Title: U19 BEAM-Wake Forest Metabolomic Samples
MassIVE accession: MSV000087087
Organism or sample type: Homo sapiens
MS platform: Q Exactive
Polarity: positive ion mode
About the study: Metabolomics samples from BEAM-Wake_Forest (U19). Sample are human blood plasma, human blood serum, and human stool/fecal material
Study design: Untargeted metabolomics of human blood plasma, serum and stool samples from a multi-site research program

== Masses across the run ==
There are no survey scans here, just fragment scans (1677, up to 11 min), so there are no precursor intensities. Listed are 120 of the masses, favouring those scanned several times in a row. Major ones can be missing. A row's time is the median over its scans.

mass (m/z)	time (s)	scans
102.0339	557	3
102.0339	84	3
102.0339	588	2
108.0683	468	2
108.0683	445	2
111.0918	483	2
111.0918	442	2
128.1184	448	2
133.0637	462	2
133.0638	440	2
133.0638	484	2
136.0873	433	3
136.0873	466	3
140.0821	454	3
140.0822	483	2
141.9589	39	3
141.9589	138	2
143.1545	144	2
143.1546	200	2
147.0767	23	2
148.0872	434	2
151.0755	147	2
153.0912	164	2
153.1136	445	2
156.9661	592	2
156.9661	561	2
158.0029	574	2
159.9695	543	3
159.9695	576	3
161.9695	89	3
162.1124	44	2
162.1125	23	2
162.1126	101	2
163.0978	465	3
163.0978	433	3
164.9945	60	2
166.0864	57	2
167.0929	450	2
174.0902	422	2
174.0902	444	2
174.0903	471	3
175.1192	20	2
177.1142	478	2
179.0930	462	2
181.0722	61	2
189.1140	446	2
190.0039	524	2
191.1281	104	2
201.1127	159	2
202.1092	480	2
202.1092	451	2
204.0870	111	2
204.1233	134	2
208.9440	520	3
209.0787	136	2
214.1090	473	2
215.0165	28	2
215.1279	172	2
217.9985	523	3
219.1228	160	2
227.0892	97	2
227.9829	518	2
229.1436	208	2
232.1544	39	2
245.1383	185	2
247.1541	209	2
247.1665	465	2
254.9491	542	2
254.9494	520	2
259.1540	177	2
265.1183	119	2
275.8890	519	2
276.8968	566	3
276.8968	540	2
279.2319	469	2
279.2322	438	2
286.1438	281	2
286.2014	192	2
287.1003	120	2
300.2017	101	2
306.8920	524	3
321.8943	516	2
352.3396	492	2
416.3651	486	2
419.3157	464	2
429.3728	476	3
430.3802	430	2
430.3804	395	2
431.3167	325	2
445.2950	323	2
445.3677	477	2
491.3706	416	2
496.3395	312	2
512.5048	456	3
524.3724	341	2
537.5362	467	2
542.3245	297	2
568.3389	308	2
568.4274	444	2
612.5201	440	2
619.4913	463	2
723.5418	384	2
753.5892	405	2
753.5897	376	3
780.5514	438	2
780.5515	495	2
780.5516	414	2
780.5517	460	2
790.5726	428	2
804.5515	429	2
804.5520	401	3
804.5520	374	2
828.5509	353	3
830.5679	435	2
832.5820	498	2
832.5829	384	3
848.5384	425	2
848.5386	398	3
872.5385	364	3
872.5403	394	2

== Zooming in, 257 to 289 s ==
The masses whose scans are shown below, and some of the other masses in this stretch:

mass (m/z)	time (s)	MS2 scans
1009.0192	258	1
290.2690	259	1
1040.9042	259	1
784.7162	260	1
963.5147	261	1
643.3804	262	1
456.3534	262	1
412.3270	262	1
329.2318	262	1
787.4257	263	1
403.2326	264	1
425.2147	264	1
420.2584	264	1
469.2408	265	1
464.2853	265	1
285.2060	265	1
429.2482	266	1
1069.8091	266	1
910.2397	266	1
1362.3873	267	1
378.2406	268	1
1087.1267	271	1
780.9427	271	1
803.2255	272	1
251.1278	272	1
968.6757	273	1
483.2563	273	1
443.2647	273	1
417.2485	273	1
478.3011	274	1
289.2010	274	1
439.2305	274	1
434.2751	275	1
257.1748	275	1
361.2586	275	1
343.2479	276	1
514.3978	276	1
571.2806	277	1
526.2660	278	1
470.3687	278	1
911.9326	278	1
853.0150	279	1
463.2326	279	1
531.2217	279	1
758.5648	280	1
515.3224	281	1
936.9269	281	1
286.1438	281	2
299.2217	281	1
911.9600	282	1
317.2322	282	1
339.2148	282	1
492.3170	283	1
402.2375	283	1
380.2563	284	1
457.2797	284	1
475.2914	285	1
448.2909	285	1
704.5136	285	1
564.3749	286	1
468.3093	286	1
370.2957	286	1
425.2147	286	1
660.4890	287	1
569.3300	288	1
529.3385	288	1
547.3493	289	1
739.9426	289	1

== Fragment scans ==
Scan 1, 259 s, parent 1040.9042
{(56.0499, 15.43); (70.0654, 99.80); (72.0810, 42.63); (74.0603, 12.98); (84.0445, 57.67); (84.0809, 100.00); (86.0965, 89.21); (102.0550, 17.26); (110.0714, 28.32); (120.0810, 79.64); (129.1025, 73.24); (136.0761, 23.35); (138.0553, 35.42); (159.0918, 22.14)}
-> Small ions: 159.0918 C10H11N2+, 138.0553 C7H8NO2+, 136.0761 C8H10NO+, 129.1025 C6H13N2O+, 120.0810 C8H10N+, 110.0714 C5H8N3+, 102.0550 C4H8NO2+, 86.0965 C5H12N+, 84.0809 C5H10N+, 84.0445 C4H6NO+, 74.0603 C3H8NO+, 72.0810 C4H10N+, 70.0654 C4H8N+, 56.0499 C3H6N+. Often a marker: 159.0918 (tryptophan immonium), 136.0761 (tyrosine immonium), 120.0810 (phenylalanine immonium); isomers are possible.

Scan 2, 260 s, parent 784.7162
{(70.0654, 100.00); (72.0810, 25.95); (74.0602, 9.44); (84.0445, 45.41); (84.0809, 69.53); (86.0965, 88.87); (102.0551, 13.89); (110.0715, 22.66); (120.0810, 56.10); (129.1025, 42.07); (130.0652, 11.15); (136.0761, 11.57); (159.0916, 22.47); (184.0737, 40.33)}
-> Small ions: 159.0916 C10H11N2+, 136.0761 C8H10NO+, 130.0652 C9H8N+, 129.1025 C6H13N2O+, 120.0810 C8H10N+, 110.0715 C5H8N3+, 102.0551 C4H8NO2+, 86.0965 C5H12N+, 84.0809 C5H10N+, 84.0445 C4H6NO+, 74.0602 C3H8NO+, 72.0810 C4H10N+, 70.0654 C4H8N+. Often a marker: 159.0916 (tryptophan immonium), 120.0810 (phenylalanine immonium), 110.0715 (histidine immonium); isomers are possible.

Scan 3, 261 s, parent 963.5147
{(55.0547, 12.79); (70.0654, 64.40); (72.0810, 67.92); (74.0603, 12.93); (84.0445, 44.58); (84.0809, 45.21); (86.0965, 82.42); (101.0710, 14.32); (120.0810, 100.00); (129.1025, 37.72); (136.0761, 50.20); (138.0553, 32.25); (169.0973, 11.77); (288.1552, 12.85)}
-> Small ions: 169.0973 C8H13N2O2+, 138.0553 C7H8NO2+, 136.0761 C8H10NO+, 129.1025 C6H13N2O+, 120.0810 C8H10N+, 101.0710 C4H9N2O+, 86.0965 C5H12N+, 84.0809 C5H10N+, 84.0445 C4H6NO+, 74.0603 C3H8NO+, 72.0810 C4H10N+, 70.0654 C4H8N+, 55.0547 C4H7+. Often a marker: 136.0761 (tyrosine immonium), 120.0810 (phenylalanine immonium), 86.0965 (leucine or isoleucine immonium); isomers are possible.

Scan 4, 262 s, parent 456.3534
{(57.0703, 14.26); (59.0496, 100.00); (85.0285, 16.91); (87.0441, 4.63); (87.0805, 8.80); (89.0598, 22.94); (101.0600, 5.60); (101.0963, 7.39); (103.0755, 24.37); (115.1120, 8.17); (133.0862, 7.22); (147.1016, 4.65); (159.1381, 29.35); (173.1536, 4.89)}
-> Ion C22H50NO8+, likely [M+NH4]+ of C22H46O8; structure open. Estimated probability 0.94. Class: Organooxygen compounds.
Peak assignments:
- 57.0703: C4H9+
- 59.0496: C3H7O+
- 85.0285: C4H5O2+
- 87.0441: C4H7O2+
- 87.0805: C5H11O+
- 89.0598: C4H9O2+
- 101.0600: C5H9O2+
- 101.0963: C6H13O+
- 103.0755: C5H11O2+
- 115.1120: C7H15O+
- 133.0862: C6H13O3+
- 147.1016: C7H15O3+
- 159.1381: C9H19O2+
- 173.1536: C10H21O2+

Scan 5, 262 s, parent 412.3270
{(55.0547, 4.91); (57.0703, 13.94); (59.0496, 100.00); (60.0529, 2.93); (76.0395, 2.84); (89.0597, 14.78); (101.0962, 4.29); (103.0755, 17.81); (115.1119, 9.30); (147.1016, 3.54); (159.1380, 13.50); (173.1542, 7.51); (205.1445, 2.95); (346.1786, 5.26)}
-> Ion C20H46NO7+, likely [M+NH4]+ of C20H42O7; structure open. Estimated probability 0.94.
Peak assignments:
- 55.0547: C4H7+
- 57.0703: C4H9+
- 59.0496: C3H7O+
- 89.0597: C4H9O2+
- 101.0962: C6H13O+
- 103.0755: C5H11O2+
- 115.1119: C7H15O+
- 159.1380: C9H19O2+
- 173.1542: C10H21O2+

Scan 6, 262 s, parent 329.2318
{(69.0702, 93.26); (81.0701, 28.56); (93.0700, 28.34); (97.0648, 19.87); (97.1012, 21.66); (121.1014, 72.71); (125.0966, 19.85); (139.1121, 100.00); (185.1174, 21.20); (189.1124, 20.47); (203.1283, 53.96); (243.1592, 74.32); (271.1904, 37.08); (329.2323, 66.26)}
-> Ion formula probably C18H33O5+. Estimated probability 0.70.
Peak assignments:
- 69.0702: C5H9+
- 81.0701: C6H9+
- 93.0700: C7H9+
- 97.0648: C6H9O+
- 97.1012: C7H13+
- 121.1014: C9H13+
- 125.0966: C8H13O+
- 139.1121: C9H15O+ loss of C9H18O4
- 185.1174: C10H17O3+ loss of C8H16O2
- 189.1124: C9H17O4+ loss of C9H16O
- 203.1283: C10H19O4+ loss of C8H14O
- 243.1592: C13H23O4+ loss of C5H10O
- 271.1904: C15H27O4+ loss of C3H6O
- 329.2323: precursor

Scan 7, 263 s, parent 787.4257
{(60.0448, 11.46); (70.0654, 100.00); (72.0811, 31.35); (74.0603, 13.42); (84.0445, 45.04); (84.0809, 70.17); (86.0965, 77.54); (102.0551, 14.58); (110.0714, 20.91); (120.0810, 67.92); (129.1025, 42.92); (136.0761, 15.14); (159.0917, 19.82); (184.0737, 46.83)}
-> Small ions: 159.0917 C10H11N2+, 136.0761 C8H10NO+, 129.1025 C6H13N2O+, 120.0810 C8H10N+, 110.0714 C5H8N3+, 102.0551 C4H8NO2+, 86.0965 C5H12N+, 84.0809 C5H10N+, 84.0445 C4H6NO+, 74.0603 C3H8NO+, 72.0811 C4H10N+, 70.0654 C4H8N+, 60.0448 C2H6NO+. Often a marker: 159.0917 (tryptophan immonium), 136.0761 (tyrosine immonium), 120.0810 (phenylalanine immonium); isomers are possible.

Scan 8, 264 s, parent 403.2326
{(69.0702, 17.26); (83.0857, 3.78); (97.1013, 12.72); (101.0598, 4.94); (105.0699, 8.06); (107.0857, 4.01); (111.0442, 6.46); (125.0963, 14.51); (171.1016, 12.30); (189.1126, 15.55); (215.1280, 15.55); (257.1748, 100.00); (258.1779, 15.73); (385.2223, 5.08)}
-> Ion C20H35O8+, likely [M+H]+ of C20H34O8; structure open. Estimated probability 0.98.
Structure candidates for C20H34O8 [M+H]+, most likely first:
- 0.18 CC(C)(COC(=O)CCCCCCCC(=O)O)COC(=O)CCCCC(=O)O (in silico)
- 0.82 not listed
Peak assignments:
- 69.0702: C5H9+
- 97.1013: C7H13+
- 101.0598: C5H9O2+
- 105.0699: C8H9+
- 107.0857: C8H11+
- 111.0442: C6H7O2+
- 125.0963: C8H13O+
- 171.1016: C9H15O3+
- 189.1126: C9H17O4+
- 215.1280: C11H19O4+ loss of C9H16O4
- 257.1748: C14H25O4+ loss of C6H10O4
- 385.2223: C20H33O7+ loss of H2O

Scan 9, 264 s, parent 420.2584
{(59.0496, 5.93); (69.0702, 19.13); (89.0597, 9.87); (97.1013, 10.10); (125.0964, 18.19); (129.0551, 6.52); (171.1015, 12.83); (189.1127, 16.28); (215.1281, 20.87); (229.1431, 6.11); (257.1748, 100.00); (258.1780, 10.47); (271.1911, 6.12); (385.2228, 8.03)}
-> Comes out with scan 8, and the two masses fit one molecule, C20H34O8, as [M+H]+ there and [M+NH4]+ here. That would make the ion C20H38NO8+.
Structure candidates for C20H34O8 [M+NH4]+, most likely first:
- 0.21 CC(C)(COC(=O)CCCCCCCC(=O)O)COC(=O)CCCCC(=O)O (in silico)
- 0.79 not listed
Peak assignments:
- 59.0496: C3H7O+
- 69.0702: C5H9+
- 89.0597: C4H9O2+
- 97.1013: C7H13+
- 125.0964: C8H13O+
- 129.0551: C6H9O3+
- 171.1015: C9H15O3+
- 189.1127: C9H17O4+
- 215.1281: C11H19O4+
- 229.1431: C12H21O4+ loss of C8H17NO4
- 257.1748: C14H25O4+ loss of C6H13NO4
- 271.1911: C15H27O4+ loss of C5H11NO4
- 385.2228: C20H33O7+ loss of H2O + NH3

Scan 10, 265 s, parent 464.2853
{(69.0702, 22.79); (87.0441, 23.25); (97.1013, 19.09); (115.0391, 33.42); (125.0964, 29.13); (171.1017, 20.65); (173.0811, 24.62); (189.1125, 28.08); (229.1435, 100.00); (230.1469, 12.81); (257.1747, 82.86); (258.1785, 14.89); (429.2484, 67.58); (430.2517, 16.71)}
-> Ion C22H42NO9+, likely [M+NH4]+ of C22H38O9; structure open. Estimated probability 0.97.
Peak assignments:
- 69.0702: C5H9+
- 87.0441: C4H7O2+
- 97.1013: C7H13+
- 115.0391: C5H7O3+
- 125.0964: C8H13O+
- 171.1017: C9H15O3+
- 173.0811: C8H13O4+
- 189.1125: C9H17O4+
- 229.1435: C12H21O4+
- 257.1747: C14H25O4+
- 429.2484: C22H37O8+ loss of H2O + NH3

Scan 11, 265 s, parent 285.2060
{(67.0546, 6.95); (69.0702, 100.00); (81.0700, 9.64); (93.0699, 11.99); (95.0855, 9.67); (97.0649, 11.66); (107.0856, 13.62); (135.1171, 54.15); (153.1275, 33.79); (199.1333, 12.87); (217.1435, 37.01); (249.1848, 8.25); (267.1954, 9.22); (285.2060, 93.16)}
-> Composition C16H29O4+; not identified further. Estimated probability 0.99.
Peak assignments:
- 67.0546: C5H7+
- 69.0702: C5H9+
- 81.0700: C6H9+
- 93.0699: C7H9+ loss of C9H20O4
- 95.0855: C7H11+ loss of C9H18O4
- 97.0649: C6H9O+ loss of C10H20O3
- 107.0856: C8H11+ loss of C8H18O4
- 135.1171: C10H15+ loss of C6H14O4
- 153.1275: C10H17O+ loss of C6H12O3
- 199.1333: C11H19O3+ loss of C5H10O
- 217.1435: C11H21O4+ loss of C5H8
- 249.1848: C16H25O2+ loss of 2 H2O
- 267.1954: C16H27O3+ loss of H2O
- 285.2060: precursor

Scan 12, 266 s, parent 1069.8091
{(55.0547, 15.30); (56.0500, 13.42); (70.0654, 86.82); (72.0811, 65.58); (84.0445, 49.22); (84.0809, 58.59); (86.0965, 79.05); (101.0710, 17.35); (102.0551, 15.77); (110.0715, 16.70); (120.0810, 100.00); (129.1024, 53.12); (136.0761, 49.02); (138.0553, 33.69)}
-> Small ions: 138.0553 C7H8NO2+, 136.0761 C8H10NO+, 129.1024 C6H13N2O+, 120.0810 C8H10N+, 110.0715 C5H8N3+, 102.0551 C4H8NO2+, 101.0710 C4H9N2O+, 86.0965 C5H12N+, 84.0809 C5H10N+, 84.0445 C4H6NO+, 72.0811 C4H10N+, 70.0654 C4H8N+, 56.0500 C3H6N+, 55.0547 C4H7+. Often a marker: 136.0761 (tyrosine immonium), 120.0810 (phenylalanine immonium), 110.0715 (histidine immonium); isomers are possible.

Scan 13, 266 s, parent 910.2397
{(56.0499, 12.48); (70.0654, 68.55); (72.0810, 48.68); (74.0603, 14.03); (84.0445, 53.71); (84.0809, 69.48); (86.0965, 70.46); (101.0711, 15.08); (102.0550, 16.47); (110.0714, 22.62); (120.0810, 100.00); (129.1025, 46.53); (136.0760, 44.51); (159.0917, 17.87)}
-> Small ions: 159.0917 C10H11N2+, 136.0760 C8H10NO+, 129.1025 C6H13N2O+, 120.0810 C8H10N+, 110.0714 C5H8N3+, 102.0550 C4H8NO2+, 101.0711 C4H9N2O+, 86.0965 C5H12N+, 84.0809 C5H10N+, 84.0445 C4H6NO+, 74.0603 C3H8NO+, 72.0810 C4H10N+, 70.0654 C4H8N+, 56.0499 C3H6N+. Often a marker: 159.0917 (tryptophan immonium), 136.0760 (tyrosine immonium), 120.0810 (phenylalanine immonium); isomers are possible.

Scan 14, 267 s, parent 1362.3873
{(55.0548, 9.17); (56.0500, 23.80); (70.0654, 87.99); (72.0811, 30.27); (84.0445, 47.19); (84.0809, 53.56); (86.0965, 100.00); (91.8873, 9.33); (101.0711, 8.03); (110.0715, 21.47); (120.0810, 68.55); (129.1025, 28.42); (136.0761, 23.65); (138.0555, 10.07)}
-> Small ions: 138.0555 C7H8NO2+, 136.0761 C8H10NO+, 129.1025 C6H13N2O+, 120.0810 C8H10N+, 110.0715 C5H8N3+, 101.0711 C4H9N2O+, 86.0965 C5H12N+, 84.0809 C5H10N+, 84.0445 C4H6NO+, 72.0811 C4H10N+, 70.0654 C4H8N+, 56.0500 C3H6N+. Often a marker: 136.0761 (tyrosine immonium), 120.0810 (phenylalanine immonium), 110.0715 (histidine immonium); isomers are possible.

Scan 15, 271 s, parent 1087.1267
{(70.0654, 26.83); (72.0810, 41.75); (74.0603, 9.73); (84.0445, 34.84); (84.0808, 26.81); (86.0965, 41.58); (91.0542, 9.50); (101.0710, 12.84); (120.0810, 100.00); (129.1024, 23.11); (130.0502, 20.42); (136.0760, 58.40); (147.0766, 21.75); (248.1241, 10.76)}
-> Small ions: 147.0766 C5H11N2O3+, 136.0760 C8H10NO+, 130.0502 C5H8NO3+, 129.1024 C6H13N2O+, 120.0810 C8H10N+, 101.0710 C4H9N2O+, 91.0542 C7H7+, 86.0965 C5H12N+, 84.0808 C5H10N+, 84.0445 C4H6NO+, 74.0603 C3H8NO+, 72.0810 C4H10N+, 70.0654 C4H8N+. Often a marker: 136.0760 (tyrosine immonium), 120.0810 (phenylalanine immonium), 86.0965 (leucine or isoleucine immonium); isomers are possible.

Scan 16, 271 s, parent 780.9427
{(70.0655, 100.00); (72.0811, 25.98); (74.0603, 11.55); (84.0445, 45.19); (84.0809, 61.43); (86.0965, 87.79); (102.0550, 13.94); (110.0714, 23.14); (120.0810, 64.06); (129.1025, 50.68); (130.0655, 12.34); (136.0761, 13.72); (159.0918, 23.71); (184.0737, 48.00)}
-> Small ions: 159.0918 C10H11N2+, 136.0761 C8H10NO+, 130.0655 C9H8N+, 129.1025 C6H13N2O+, 120.0810 C8H10N+, 110.0714 C5H8N3+, 102.0550 C4H8NO2+, 86.0965 C5H12N+, 84.0809 C5H10N+, 84.0445 C4H6NO+, 74.0603 C3H8NO+, 72.0811 C4H10N+, 70.0655 C4H8N+. Often a marker: 159.0918 (tryptophan immonium), 120.0810 (phenylalanine immonium), 110.0714 (histidine immonium); isomers are possible.

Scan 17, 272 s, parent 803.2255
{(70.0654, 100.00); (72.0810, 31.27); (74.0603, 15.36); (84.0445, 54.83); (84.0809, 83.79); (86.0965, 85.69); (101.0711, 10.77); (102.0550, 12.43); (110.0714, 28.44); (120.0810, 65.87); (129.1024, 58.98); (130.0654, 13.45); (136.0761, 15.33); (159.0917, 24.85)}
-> Small ions: 159.0917 C10H11N2+, 136.0761 C8H10NO+, 130.0654 C9H8N+, 129.1024 C6H13N2O+, 120.0810 C8H10N+, 110.0714 C5H8N3+, 102.0550 C4H8NO2+, 101.0711 C4H9N2O+, 86.0965 C5H12N+, 84.0809 C5H10N+, 84.0445 C4H6NO+, 74.0603 C3H8NO+, 72.0810 C4H10N+, 70.0654 C4H8N+. Often a marker: 159.0917 (tryptophan immonium), 136.0761 (tyrosine immonium), 120.0810 (phenylalanine immonium); isomers are possible.

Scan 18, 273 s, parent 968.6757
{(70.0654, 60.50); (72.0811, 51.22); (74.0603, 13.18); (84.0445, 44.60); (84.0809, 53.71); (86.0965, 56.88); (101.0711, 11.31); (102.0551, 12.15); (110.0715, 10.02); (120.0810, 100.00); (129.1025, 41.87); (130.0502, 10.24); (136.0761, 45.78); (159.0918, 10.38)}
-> Small ions: 159.0918 C10H11N2+, 136.0761 C8H10NO+, 130.0502 C5H8NO3+, 129.1025 C6H13N2O+, 120.0810 C8H10N+, 110.0715 C5H8N3+, 102.0551 C4H8NO2+, 101.0711 C4H9N2O+, 86.0965 C5H12N+, 84.0809 C5H10N+, 84.0445 C4H6NO+, 74.0603 C3H8NO+, 72.0811 C4H10N+, 70.0654 C4H8N+. Often a marker: 136.0761 (tyrosine immonium), 120.0810 (phenylalanine immonium), 86.0965 (leucine or isoleucine immonium); isomers are possible.

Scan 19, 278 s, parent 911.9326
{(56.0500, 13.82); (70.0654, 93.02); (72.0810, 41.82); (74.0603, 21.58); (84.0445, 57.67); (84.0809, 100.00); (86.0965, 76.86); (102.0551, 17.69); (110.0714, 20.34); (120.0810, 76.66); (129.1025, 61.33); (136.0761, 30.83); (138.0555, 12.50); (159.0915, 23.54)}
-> Small ions: 159.0915 C10H11N2+, 138.0555 C7H8NO2+, 136.0761 C8H10NO+, 129.1025 C6H13N2O+, 120.0810 C8H10N+, 110.0714 C5H8N3+, 102.0551 C4H8NO2+, 86.0965 C5H12N+, 84.0809 C5H10N+, 84.0445 C4H6NO+, 74.0603 C3H8NO+, 72.0810 C4H10N+, 70.0654 C4H8N+, 56.0500 C3H6N+. Often a marker: 159.0915 (tryptophan immonium), 136.0761 (tyrosine immonium), 120.0810 (phenylalanine immonium); isomers are possible.

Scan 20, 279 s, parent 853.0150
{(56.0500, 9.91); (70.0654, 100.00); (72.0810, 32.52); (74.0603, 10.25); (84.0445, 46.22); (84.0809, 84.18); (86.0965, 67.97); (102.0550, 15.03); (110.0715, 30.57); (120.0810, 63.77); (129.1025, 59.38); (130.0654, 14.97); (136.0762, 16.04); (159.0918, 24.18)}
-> Small ions: 159.0918 C10H11N2+, 136.0762 C8H10NO+, 130.0654 C9H8N+, 129.1025 C6H13N2O+, 120.0810 C8H10N+, 110.0715 C5H8N3+, 102.0550 C4H8NO2+, 86.0965 C5H12N+, 84.0809 C5H10N+, 84.0445 C4H6NO+, 74.0603 C3H8NO+, 72.0810 C4H10N+, 70.0654 C4H8N+, 56.0500 C3H6N+. Often a marker: 159.0918 (tryptophan immonium), 136.0762 (tyrosine immonium), 120.0810 (phenylalanine immonium); isomers are possible.

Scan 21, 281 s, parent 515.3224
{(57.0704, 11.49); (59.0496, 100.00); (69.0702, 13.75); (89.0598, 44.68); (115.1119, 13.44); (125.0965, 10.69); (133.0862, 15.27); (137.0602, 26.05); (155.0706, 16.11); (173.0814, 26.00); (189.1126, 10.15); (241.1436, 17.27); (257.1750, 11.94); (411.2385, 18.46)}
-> Small ions: 173.0814 C8H13O4+, 155.0706 C8H11O3+, 137.0602 C8H9O2+, 133.0862 C6H13O3+, 125.0965 C8H13O+, 115.1119 C7H15O+, 89.0598 C4H9O2+, 69.0702 C5H9+, 59.0496 C3H7O+, 57.0704 C4H9+. Often a marker: 133.0862 (polyethylene glycol unit), 89.0598 (polyethylene glycol unit); isomers are possible. Tentative formulas, best first: C27H47O9+ 0.45.

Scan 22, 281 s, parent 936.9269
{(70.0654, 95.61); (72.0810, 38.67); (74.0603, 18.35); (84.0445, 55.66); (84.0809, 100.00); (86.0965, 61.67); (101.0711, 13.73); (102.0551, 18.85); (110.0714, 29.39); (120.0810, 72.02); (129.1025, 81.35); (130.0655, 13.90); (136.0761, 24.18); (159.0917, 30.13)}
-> Small ions: 159.0917 C10H11N2+, 136.0761 C8H10NO+, 130.0655 C9H8N+, 129.1025 C6H13N2O+, 120.0810 C8H10N+, 110.0714 C5H8N3+, 102.0551 C4H8NO2+, 101.0711 C4H9N2O+, 86.0965 C5H12N+, 84.0809 C5H10N+, 84.0445 C4H6NO+, 74.0603 C3H8NO+, 72.0810 C4H10N+, 70.0654 C4H8N+. Often a marker: 159.0917 (tryptophan immonium), 136.0761 (tyrosine immonium), 120.0810 (phenylalanine immonium); isomers are possible.

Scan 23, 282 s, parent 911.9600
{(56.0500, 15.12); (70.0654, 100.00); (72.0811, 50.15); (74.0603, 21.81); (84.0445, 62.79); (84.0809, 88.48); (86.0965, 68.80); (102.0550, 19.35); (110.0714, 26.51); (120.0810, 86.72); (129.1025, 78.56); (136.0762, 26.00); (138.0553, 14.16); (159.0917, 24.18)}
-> Small ions: 159.0917 C10H11N2+, 138.0553 C7H8NO2+, 136.0762 C8H10NO+, 129.1025 C6H13N2O+, 120.0810 C8H10N+, 110.0714 C5H8N3+, 102.0550 C4H8NO2+, 86.0965 C5H12N+, 84.0809 C5H10N+, 84.0445 C4H6NO+, 74.0603 C3H8NO+, 72.0811 C4H10N+, 70.0654 C4H8N+, 56.0500 C3H6N+. Often a marker: 159.0917 (tryptophan immonium), 136.0762 (tyrosine immonium), 120.0810 (phenylalanine immonium); isomers are possible.

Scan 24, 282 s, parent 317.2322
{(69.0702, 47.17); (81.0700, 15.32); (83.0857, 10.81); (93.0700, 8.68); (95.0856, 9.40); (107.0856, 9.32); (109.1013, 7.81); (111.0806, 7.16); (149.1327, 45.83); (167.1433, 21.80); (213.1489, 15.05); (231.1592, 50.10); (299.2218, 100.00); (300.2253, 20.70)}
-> Ion C17H33O5+, likely [M+H]+ of C17H32O5; structure open. Estimated probability 0.99.
Structure candidates for C17H32O5 [M+H]+, most likely first:
- 0.21 CC(C)(CO)COC(=O)CCCCCCCCCCC(=O)O (in silico)
- 0.05 12-(5-hydroxypentoxy)-12-oxododecanoic acid, O=C(O)CCCCCCCCCCC(=O)OCCCCCO
- 0.74 not listed
Peak assignments:
- 69.0702: C5H9+
- 81.0700: C6H9+
- 83.0857: C6H11+
- 93.0700: C7H9+
- 95.0856: C7H11+
- 107.0856: C8H11+
- 109.1013: C8H13+
- 111.0806: C7H11O+
- 149.1327: C11H17+
- 167.1433: C11H19O+ loss of C6H14O4
- 213.1489: C12H21O3+ loss of C5H12O2
- 231.1592: C12H23O4+ loss of C5H10O
- 299.2218: C17H31O4+ loss of H2O

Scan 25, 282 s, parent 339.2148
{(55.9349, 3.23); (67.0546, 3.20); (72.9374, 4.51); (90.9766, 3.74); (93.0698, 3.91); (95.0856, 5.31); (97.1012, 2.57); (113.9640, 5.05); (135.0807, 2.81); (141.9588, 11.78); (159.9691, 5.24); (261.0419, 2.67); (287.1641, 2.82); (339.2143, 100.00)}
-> Elutes with scan 24, and together they fit one molecule, C17H32O5, as [M+H]+ there and [M+Na]+ here. That would make the ion C17H32NaO5+.

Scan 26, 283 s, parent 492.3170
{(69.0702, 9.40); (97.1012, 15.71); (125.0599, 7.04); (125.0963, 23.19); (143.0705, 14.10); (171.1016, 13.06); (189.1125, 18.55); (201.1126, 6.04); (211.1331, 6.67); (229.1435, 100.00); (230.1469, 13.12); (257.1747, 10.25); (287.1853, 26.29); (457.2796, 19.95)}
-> Ion C24H46NO9+, likely [M+NH4]+ of C24H42O9; structure open. Estimated probability 0.95.
Peak assignments:
- 69.0702: C5H9+
- 97.1012: C7H13+
- 125.0599: C7H9O2+
- 125.0963: C8H13O+
- 143.0705: C7H11O3+
- 171.1016: C9H15O3+
- 189.1125: C9H17O4+
- 201.1126: C10H17O4+
- 211.1331: C12H19O3+
- 229.1435: C12H21O4+
- 257.1747: C14H25O4+
- 287.1853: C15H27O5+
- 457.2796: C24H41O8+ loss of H2O + NH3

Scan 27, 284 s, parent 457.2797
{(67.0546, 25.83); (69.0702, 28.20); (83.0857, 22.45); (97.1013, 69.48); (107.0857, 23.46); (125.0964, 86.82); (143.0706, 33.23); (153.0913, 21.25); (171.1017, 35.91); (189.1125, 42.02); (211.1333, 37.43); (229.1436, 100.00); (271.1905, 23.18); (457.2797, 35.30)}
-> Comes out with scan 26, and together they fit one molecule, C24H42O9, as [M+NH4]+ there and [M+H-H2O]+ here. So this ion is probably C24H41O8+.
Peak assignments:
- 67.0546: C5H7+
- 69.0702: C5H9+
- 83.0857: C6H11+
- 97.1013: C7H13+
- 107.0857: C8H11+
- 125.0964: C8H13O+
- 143.0706: C7H11O3+
- 153.0913: C9H13O2+
- 171.1017: C9H15O3+
- 189.1125: C9H17O4+
- 211.1333: C12H19O3+
- 229.1436: C12H21O4+
- 271.1905: C15H27O4+ loss of C9H14O4
- 457.2797: precursor

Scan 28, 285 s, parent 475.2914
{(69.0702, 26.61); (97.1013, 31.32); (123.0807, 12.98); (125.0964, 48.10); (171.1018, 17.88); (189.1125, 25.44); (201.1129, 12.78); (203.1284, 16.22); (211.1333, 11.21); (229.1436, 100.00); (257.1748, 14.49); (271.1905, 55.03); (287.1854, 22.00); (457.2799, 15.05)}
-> Comes out with scan 26, and the two masses fit one molecule, C24H42O9, as [M+NH4]+ there and [M+H]+ here. The ion is then C24H43O9+.
Peak assignments:
- 69.0702: C5H9+
- 97.1013: C7H13+
- 123.0807: C8H11O+
- 125.0964: C8H13O+
- 171.1018: C9H15O3+
- 189.1125: C9H17O4+
- 201.1129: C10H17O4+
- 203.1284: C10H19O4+
- 211.1333: C12H19O3+
- 229.1436: C12H21O4+
- 257.1748: C14H25O4+
- 271.1905: C15H27O4+
- 287.1854: C15H27O5+ loss of C9H16O4
- 457.2799: C24H41O8+ loss of H2O

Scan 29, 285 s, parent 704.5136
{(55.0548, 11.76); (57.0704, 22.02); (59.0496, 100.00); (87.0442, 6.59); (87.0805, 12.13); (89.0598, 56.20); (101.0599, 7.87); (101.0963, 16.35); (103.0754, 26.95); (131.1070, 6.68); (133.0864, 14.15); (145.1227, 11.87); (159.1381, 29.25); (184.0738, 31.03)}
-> Small ions: 159.1381 C9H19O2+, 145.1227 C8H17O2+, 133.0864 C6H13O3+, 131.1070 C7H15O2+, 103.0754 C5H11O2+, 101.0963 C6H13O+, 101.0599 C5H9O2+, 89.0598 C4H9O2+, 87.0805 C5H11O+, 87.0442 C4H7O2+, 59.0496 C3H7O+, 57.0704 C4H9+, 55.0548 C4H7+. Often a marker: 89.0598 (polyethylene glycol unit); isomers are possible.

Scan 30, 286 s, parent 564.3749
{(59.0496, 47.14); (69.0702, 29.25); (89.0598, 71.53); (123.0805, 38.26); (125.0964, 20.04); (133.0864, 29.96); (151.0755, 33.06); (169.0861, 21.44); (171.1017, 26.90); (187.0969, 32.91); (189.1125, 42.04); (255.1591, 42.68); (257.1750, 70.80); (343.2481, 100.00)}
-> Ion C28H54NO10+, likely [M+NH4]+ of C28H50O10; structure open. Estimated probability 0.90.
Peak assignments:
- 59.0496: C3H7O+
- 69.0702: C5H9+
- 89.0598: C4H9O2+
- 123.0805: C8H11O+
- 125.0964: C8H13O+
- 133.0864: C6H13O3+
- 151.0755: C9H11O2+
- 169.0861: C9H13O3+
- 171.1017: C9H15O3+
- 187.0969: C9H15O4+
- 189.1125: C9H17O4+
- 255.1591: C14H23O4+
- 257.1750: C14H25O4+
- 343.2481: C19H35O5+

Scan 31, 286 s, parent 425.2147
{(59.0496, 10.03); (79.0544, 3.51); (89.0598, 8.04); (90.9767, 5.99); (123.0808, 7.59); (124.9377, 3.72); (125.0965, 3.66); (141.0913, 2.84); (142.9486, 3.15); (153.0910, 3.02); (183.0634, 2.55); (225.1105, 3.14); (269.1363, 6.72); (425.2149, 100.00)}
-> Ion formula probably C20H34NaO8+. This scan alone may not settle the call. Estimated probability 0.70.
Peak assignments:
- 59.0496: C3H7O+
- 79.0544: C6H7+
- 89.0598: C4H9O2+
- 123.0808: C8H11O+
- 125.0965: C8H13O+
- 141.0913: C8H13O2+
- 153.0910: C9H13O2+
- 183.0634: C7H12NaO4+
- 225.1105: C10H18NaO4+
- 269.1363: C12H22NaO5+ loss of C8H12O3
- 425.2149: precursor

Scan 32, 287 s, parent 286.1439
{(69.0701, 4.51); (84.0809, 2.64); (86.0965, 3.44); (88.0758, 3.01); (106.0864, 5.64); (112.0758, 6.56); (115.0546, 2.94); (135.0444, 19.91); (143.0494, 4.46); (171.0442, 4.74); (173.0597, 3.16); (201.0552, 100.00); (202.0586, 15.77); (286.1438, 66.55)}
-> C17H19NO3, seen as [M+H]+. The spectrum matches Piperine, O=C(C=CC=Cc1ccc2c(c1)OCO2)N1CCCCC1 (MSI level 2). Regioisomers cannot be ruled out by MS2.
Peak assignments:
- 69.0701: C5H9+
- 84.0809: C5H10N+ tetrahydropyridinium (piperidine type)
- 86.0965: C5H12N+
- 112.0758: C6H10NO+ loss of C11H10O2
- 115.0546: C9H7+ loss of C8H13NO3
- 135.0444: C8H7O2+ loss of C9H13NO
- 143.0494: C10H7O+ loss of C7H13NO2
- 171.0442: C11H7O2+ loss of C6H13NO
- 173.0597: C11H9O2+ loss of C6H11NO
- 201.0552: C12H9O3+ loss of C5H11N
- 286.1438: precursor

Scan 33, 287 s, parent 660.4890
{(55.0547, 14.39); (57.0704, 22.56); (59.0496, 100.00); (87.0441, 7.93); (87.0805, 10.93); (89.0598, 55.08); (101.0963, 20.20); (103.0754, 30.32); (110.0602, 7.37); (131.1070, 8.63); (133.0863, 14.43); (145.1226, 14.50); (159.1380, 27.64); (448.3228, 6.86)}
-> Ion C32H70NO12+, likely [M+NH4]+ of C32H66O12; structure open. Estimated probability 0.97.
Peak assignments:
- 55.0547: C4H7+
- 57.0704: C4H9+
- 59.0496: C3H7O+
- 87.0441: C4H7O2+
- 87.0805: C5H11O+
- 89.0598: C4H9O2+
- 101.0963: C6H13O+
- 103.0754: C5H11O2+
- 131.1070: C7H15O2+
- 133.0863: C6H13O3+
- 145.1226: C8H17O2+
- 159.1380: C9H19O2+

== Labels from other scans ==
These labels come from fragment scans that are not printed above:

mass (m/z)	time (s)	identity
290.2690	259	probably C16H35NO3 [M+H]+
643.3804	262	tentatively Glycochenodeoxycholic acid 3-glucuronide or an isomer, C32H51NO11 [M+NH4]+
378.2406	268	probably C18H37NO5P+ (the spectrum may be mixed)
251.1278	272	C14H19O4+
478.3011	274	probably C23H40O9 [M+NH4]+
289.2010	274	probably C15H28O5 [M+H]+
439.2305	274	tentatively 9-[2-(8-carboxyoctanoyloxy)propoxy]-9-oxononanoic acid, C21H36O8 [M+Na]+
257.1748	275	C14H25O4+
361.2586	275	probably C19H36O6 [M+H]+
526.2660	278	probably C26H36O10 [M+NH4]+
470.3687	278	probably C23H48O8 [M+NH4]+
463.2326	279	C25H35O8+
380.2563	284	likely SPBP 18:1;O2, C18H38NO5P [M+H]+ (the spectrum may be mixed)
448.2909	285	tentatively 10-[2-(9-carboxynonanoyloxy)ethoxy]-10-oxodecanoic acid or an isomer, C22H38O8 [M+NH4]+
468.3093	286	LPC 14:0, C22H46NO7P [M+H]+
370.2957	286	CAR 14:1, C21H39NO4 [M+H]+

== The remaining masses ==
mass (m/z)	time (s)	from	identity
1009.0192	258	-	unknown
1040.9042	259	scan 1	unknown
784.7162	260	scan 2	unknown
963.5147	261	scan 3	unknown
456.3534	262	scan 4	probably C22H46O8 [M+NH4]+
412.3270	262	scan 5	probably C20H42O7 [M+NH4]+
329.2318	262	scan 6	tentatively C18H33O5+
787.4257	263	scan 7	unknown
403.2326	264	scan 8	probably C20H34O8 [M+H]+
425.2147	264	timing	probably [M+Na]+ of the molecule that gives 403.2326 (C20H34O8)
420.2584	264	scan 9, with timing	probably [M+NH4]+ of the molecule that gives 403.2326 (C20H34O8)
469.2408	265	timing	probably [M+Na]+ of the molecule that gives 464.2853 (C22H38O9)
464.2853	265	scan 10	probably C22H38O9 [M+NH4]+
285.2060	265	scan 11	C16H29O4+
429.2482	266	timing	probably [M+H-H2O]+ of the molecule that gives 464.2853 (C22H38O9)
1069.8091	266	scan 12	unknown
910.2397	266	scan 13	unknown
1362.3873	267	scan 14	unknown
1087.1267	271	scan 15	unknown
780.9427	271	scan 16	unknown
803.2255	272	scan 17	unknown
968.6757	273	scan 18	unknown
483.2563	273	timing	probably [M+Na]+ of the molecule that gives 478.3011 (C23H40O9)
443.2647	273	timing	probably [M+H-H2O]+ of the molecule that gives 478.3011 (C23H40O9)
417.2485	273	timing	probably [M+H]+ of the molecule that gives 439.2305 (C21H36O8)
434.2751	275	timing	probably [M+NH4]+ of the molecule that gives 439.2305 (C21H36O8)
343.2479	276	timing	probably [M+H-H2O]+ of the molecule that gives 361.2586 (C19H36O6)
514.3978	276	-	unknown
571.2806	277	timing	probably [2M+H]+ of the molecule that gives 286.1438 (putatively Piperine)
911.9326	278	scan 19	unknown
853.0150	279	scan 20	unknown
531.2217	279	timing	probably [M+Na]+ of the molecule that gives 526.2660 (C26H36O10)
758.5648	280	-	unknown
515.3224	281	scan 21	unknown
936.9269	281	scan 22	unknown
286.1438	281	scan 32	putatively Piperine, C17H19NO3 [M+H]+
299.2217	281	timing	probably [M+H-H2O]+ of the molecule that gives 317.2322 (C17H32O5)
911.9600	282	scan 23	unknown
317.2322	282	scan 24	probably C17H32O5 [M+H]+
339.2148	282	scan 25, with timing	probably [M+Na]+ of the molecule that gives 317.2322 (C17H32O5)
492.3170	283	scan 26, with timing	probably [M+NH4]+ of the molecule that gives 475.2914 (C24H42O9)
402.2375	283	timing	probably [M+Na]+ of the molecule that gives 380.2563 (likely SPBP 18:1;O2)
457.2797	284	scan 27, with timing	probably [M+H-H2O]+ of the molecule that gives 475.2914 (C24H42O9)
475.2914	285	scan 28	probably C24H42O9 [M+H]+
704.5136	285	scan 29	unknown
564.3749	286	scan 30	probably C28H50O10 [M+NH4]+
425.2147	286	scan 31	tentatively C20H34NaO8+
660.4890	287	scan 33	probably C32H66O12 [M+NH4]+
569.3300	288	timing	probably [M+Na]+ of the molecule that gives 564.3749 (C28H50O10)
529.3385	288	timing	probably [M+H-H2O]+ of the molecule that gives 564.3749 (C28H50O10)
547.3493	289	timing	probably [M+H]+ of the molecule that gives 564.3749 (C28H50O10)
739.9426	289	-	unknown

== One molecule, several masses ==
- At 264 s, 3 masses probably come from one molecule, C20H34O8: 403.2326 [M+H]+, 425.2147 [M+Na]+ and 420.2584 [M+NH4]+.
- At 265 s, 3 masses probably come from one molecule, C22H38O9: 464.2853 [M+NH4]+, 469.2408 [M+Na]+ and 429.2482 [M+H-H2O]+.
- At 274 s, 3 masses probably come from one molecule, C23H40O9: 478.3011 [M+NH4]+, 483.2563 [M+Na]+ and 443.2647 [M+H-H2O]+.
- At 274 s, 3 masses probably come from one molecule, tentatively 9-[2-(8-carboxyoctanoyloxy)propoxy]-9-oxononanoic acid (C21H36O8): 439.2305 [M+Na]+, 417.2485 [M+H]+ and 434.2751 [M+NH4]+.
- At 275 s, 2 masses probably come from one molecule, C19H36O6: 361.2586 [M+H]+ and 343.2479 [M+H-H2O]+.
- At 278 s, 2 masses probably come from one molecule, C26H36O10: 526.2660 [M+NH4]+ and 531.2217 [M+Na]+.
- At 281 s, 2 masses probably come from one molecule, putatively Piperine (C17H19NO3): 286.1438 [M+H]+ and 571.2806 [2M+H]+.
- At 282 s, 3 masses probably come from one molecule, C17H32O5: 317.2322 [M+H]+, 339.2148 [M+Na]+ and 299.2217 [M+H-H2O]+.
- At 284 s, 2 masses probably come from one molecule, likely SPBP 18:1;O2 (C18H38NO5P): 380.2563 [M+H]+ and 402.2375 [M+Na]+.
- At 285 s, 3 masses probably come from one molecule, C24H42O9: 475.2914 [M+H]+, 492.3170 [M+NH4]+ and 457.2797 [M+H-H2O]+.
- At 286 s, 4 masses probably come from one molecule, C28H50O10: 564.3749 [M+NH4]+, 547.3493 [M+H]+, 569.3300 [M+Na]+ and 529.3385 [M+H-H2O]+.